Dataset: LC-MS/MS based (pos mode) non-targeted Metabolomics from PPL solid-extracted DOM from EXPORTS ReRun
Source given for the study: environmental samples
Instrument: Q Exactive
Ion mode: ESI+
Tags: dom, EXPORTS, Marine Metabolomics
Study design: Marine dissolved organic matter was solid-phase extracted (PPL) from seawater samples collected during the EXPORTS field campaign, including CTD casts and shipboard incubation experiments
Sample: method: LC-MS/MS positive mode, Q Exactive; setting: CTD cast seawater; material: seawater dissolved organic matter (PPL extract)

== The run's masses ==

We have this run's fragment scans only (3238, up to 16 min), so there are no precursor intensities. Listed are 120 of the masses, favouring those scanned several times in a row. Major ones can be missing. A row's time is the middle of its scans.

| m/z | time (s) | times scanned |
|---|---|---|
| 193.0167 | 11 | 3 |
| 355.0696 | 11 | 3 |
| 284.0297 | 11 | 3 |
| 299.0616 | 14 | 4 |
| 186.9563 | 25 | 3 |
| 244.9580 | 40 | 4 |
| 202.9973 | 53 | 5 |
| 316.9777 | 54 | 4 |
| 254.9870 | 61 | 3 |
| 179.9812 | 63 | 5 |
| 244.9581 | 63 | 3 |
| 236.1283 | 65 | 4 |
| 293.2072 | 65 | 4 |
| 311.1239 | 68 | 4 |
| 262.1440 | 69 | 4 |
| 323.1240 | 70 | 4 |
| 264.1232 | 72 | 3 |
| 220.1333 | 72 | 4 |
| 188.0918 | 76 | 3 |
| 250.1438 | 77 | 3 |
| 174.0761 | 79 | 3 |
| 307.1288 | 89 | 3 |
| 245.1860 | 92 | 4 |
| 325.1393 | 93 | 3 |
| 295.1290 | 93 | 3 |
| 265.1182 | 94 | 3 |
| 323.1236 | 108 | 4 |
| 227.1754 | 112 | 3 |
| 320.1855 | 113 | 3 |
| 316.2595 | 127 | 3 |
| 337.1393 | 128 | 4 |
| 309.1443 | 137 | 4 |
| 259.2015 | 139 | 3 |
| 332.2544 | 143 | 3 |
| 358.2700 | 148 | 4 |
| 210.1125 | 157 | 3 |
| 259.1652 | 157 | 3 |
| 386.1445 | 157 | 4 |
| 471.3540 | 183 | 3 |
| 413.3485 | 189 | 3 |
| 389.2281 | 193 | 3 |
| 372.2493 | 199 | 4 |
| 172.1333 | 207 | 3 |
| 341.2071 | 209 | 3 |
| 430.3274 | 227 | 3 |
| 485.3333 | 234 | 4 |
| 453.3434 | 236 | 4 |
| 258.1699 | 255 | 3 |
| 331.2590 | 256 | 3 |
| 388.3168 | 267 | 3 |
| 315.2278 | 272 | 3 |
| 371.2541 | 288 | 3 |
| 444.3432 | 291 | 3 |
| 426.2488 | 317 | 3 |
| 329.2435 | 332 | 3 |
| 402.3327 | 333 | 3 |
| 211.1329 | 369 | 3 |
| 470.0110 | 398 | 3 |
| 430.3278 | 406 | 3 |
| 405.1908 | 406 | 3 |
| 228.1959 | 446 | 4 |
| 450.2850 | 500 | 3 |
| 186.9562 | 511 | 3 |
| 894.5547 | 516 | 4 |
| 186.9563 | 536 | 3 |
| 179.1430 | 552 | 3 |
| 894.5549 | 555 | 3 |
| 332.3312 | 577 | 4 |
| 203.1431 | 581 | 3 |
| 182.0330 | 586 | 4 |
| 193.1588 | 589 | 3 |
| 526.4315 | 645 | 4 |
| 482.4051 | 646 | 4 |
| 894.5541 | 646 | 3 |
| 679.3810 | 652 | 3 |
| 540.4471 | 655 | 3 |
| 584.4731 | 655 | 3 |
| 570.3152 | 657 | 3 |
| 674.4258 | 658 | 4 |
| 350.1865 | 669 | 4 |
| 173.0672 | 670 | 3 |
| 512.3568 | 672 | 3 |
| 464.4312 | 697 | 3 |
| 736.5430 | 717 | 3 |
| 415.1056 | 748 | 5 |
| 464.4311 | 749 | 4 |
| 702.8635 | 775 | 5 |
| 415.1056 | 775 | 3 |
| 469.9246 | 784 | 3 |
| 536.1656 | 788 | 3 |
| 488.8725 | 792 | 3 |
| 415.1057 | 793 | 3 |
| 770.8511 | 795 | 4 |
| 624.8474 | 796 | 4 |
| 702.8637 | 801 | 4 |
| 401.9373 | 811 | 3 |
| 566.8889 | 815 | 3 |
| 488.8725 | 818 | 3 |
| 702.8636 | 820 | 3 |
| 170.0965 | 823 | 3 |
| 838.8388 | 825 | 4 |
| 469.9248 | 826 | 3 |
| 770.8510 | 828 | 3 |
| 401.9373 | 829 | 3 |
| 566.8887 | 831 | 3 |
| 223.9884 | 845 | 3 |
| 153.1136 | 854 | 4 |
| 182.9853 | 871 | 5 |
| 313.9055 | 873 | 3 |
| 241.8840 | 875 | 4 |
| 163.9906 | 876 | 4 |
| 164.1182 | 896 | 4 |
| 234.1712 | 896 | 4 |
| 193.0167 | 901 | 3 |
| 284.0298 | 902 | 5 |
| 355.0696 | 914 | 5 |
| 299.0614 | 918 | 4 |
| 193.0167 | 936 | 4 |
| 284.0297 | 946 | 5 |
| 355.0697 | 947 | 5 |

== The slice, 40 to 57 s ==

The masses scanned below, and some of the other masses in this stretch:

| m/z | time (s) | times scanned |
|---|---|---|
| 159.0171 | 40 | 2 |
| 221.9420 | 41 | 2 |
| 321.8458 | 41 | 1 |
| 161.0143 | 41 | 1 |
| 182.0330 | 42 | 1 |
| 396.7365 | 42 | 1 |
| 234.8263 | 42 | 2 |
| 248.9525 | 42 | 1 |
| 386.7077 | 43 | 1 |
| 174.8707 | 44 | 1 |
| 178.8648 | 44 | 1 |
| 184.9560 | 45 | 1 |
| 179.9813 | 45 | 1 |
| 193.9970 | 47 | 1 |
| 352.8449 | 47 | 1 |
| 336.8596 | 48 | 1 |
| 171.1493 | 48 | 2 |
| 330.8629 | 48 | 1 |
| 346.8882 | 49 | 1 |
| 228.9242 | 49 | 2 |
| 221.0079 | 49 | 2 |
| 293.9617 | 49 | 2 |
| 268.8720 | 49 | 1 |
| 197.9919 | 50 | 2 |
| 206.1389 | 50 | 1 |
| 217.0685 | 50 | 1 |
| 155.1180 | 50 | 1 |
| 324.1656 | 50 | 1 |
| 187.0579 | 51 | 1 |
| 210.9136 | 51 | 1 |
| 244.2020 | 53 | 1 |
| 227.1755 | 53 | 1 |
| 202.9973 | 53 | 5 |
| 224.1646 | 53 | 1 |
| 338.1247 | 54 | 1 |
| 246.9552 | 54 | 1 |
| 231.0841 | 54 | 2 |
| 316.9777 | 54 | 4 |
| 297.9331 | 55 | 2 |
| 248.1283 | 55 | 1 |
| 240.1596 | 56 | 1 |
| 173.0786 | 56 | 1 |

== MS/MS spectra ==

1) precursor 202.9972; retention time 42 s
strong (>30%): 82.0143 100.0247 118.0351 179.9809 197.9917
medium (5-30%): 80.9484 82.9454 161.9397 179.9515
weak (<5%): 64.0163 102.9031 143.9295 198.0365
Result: Reads as magnesium adduct ion (MgC4H7N2O4S+). (p = 0.50)

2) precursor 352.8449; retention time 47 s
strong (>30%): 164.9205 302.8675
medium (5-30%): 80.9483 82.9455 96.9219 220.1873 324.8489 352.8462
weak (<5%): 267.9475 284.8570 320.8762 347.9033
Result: Likely inorganic or metal-containing ion. (p = 0.80)

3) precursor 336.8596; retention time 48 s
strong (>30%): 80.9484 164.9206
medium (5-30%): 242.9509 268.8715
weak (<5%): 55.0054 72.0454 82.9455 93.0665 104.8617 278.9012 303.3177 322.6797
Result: Likely inorganic or metal-containing ion. (p = 0.80)

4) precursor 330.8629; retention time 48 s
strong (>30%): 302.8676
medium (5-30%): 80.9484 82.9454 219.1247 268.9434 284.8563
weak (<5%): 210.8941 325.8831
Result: Likely inorganic or metal-containing ion. (p = 0.80)

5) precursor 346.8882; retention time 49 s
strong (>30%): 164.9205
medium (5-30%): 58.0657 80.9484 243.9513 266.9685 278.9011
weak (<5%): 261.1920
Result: Likely inorganic or metal-containing ion. (p = 0.80)

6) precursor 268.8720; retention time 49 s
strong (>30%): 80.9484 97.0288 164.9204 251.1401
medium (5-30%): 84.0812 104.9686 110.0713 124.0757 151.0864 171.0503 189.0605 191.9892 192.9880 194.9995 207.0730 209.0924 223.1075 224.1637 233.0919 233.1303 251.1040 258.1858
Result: Likely inorganic or metal-containing ion. This scan alone may not settle the call. (p = 0.78)

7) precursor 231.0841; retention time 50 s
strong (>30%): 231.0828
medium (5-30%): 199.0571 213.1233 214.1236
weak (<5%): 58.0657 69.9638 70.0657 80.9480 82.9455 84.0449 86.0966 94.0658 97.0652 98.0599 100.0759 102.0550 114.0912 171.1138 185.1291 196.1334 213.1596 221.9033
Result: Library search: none. Formula: undetermined. By mass alone: 102.0550 C4H8NO2+, 100.0759 C5H10NO+, 98.0599 C5H8NO+, 94.0658 C6H8N+, 84.0449 C4H6NO+, 70.0657 C4H8N+, 58.0657 C3H8N+. Often a marker: 84.0449 (glutamate or glutamine fragment), 70.0657 (proline immonium); isomers are possible.

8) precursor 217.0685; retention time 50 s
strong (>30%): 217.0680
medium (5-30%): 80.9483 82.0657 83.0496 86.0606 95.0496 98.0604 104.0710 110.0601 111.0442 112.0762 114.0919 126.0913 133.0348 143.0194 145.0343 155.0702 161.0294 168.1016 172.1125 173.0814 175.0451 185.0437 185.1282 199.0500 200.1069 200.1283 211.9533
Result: Tentative composition C7H14NaO6+. The call may need more than this one scan.

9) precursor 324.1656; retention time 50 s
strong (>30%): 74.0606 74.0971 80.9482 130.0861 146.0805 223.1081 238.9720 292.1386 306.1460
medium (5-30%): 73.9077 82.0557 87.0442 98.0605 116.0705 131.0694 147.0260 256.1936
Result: The ion is C13H26NO8+. This scan alone may not settle the call.

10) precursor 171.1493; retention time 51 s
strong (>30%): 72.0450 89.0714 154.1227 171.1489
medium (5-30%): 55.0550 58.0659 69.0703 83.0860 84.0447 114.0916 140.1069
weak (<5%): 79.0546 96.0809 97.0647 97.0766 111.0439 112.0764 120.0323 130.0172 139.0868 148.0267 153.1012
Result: [M+H]+ of C9H18N2O; best candidate, uncertain: 3-Cyclohexyl-1,1-dimethylurea, CN(C)C(=O)NC1CCCCC1. (p = 0.50).
Ranked candidates for C9H18N2O [M+H]+: 3-Cyclohexyl-1,1-dimethylurea, CN(C)C(=O)NC1CCCCC1 (0.50); not listed (0.50)
Annotated peaks: 55.0550 = C4H7+; 58.0659 = C3H8N+; 69.0703 = C5H9+; 72.0450 = C3H6NO+; 83.0860 = C6H11+; 84.0447 = C4H6NO+; 89.0714 = C3H9N2O+; 114.0916 = C6H12NO+; 140.1069 = C8H14NO+; 154.1227 = C9H16NO+; 171.1489 = precursor

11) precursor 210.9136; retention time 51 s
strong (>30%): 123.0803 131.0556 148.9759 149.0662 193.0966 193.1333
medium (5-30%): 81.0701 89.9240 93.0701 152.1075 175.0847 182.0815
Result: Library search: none. Formula: undetermined.

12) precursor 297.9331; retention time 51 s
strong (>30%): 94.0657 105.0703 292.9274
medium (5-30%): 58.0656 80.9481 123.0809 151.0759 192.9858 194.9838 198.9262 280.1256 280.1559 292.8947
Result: Likely inorganic or metal-containing ion. This scan alone may not settle the call. (p = 0.78)

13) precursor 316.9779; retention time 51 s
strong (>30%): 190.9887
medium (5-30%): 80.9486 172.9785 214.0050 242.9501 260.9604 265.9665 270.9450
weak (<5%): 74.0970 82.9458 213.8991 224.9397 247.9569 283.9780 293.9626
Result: Likely inorganic or metal-containing ion. (p = 0.80)

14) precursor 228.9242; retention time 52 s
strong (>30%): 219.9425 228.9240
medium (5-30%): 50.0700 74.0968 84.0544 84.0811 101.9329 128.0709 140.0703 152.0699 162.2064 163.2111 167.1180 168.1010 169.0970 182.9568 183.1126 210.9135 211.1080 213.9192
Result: Likely inorganic or metal-containing ion. This scan alone may not settle the call. (p = 0.78)

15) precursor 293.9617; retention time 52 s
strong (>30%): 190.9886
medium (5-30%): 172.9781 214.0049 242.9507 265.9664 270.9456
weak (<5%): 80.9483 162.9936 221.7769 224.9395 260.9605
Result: Likely inorganic or metal-containing ion. (p = 0.80)

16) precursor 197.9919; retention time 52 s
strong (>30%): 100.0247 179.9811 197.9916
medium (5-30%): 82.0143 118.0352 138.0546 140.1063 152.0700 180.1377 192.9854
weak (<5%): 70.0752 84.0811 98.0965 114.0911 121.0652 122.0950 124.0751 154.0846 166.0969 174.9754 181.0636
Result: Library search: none. Formula: undetermined. Mass differences fit H2O to 179.9811, SO3 to 118.0352.

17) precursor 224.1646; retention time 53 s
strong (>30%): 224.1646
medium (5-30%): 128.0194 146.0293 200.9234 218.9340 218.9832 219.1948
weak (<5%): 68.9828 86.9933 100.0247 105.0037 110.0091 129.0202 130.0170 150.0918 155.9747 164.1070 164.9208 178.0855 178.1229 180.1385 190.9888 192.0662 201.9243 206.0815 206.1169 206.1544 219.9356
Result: Tentative composition C13H22NO2+. The call may need more than this one scan.

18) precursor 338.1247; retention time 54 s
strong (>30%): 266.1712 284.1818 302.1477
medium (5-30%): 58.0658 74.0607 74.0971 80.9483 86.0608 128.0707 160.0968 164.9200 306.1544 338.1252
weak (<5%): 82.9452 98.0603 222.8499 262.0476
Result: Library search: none. Formula: undetermined. By mass alone: 160.0968 C7H14NO3+, 128.0707 C6H10NO2+, 86.0608 C4H8NO+, 74.0971 C4H12N+, 74.0607 C3H8NO+.

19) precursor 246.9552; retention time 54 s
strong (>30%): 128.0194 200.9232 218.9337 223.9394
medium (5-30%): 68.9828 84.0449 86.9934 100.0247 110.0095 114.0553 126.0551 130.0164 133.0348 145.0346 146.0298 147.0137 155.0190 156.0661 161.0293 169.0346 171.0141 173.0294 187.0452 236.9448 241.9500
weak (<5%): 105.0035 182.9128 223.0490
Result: Likely inorganic or metal-containing ion. This scan alone may not settle the call. (p = 0.78)

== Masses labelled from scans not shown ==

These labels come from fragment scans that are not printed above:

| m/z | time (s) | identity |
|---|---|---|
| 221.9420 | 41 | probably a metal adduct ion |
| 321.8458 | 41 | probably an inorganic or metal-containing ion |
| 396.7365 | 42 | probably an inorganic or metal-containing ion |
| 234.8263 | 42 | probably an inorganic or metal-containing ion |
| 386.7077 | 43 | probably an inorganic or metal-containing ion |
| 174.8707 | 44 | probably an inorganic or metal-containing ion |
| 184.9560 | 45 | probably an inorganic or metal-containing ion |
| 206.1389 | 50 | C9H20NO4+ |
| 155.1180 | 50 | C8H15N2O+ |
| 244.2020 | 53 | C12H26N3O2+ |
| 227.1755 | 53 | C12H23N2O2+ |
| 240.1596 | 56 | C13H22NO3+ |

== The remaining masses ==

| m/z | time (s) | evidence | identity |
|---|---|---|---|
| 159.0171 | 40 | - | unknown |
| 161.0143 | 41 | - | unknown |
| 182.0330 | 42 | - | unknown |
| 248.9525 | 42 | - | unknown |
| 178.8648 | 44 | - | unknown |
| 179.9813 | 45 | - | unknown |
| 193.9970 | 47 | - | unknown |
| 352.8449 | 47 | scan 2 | probably an inorganic or metal-containing ion |
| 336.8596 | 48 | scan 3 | probably an inorganic or metal-containing ion |
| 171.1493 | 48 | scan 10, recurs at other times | tentatively 3-Cyclohexyl-1,1-dimethylurea, C9H18N2O [M+H]+ (perhaps background, or a peak's tail) |
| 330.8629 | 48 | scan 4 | probably an inorganic or metal-containing ion |
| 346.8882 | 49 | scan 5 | probably an inorganic or metal-containing ion |
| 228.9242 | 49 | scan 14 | probably an inorganic or metal-containing ion |
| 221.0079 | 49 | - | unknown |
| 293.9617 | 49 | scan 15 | probably an inorganic or metal-containing ion |
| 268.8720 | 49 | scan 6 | probably an inorganic or metal-containing ion |
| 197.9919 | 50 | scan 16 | unknown |
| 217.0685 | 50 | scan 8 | tentatively C7H14NaO6+ |
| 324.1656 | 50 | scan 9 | probably C13H26NO8+ |
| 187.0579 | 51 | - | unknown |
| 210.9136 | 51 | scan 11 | unknown |
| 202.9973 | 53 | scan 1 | probably a magnesium adduct ion |
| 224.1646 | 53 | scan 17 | tentatively C13H22NO2+ |
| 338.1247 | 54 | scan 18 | unknown |
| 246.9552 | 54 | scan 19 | probably an inorganic or metal-containing ion |
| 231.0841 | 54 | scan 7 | unknown |
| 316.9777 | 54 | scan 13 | probably an inorganic or metal-containing ion |
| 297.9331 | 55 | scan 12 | probably an inorganic or metal-containing ion |
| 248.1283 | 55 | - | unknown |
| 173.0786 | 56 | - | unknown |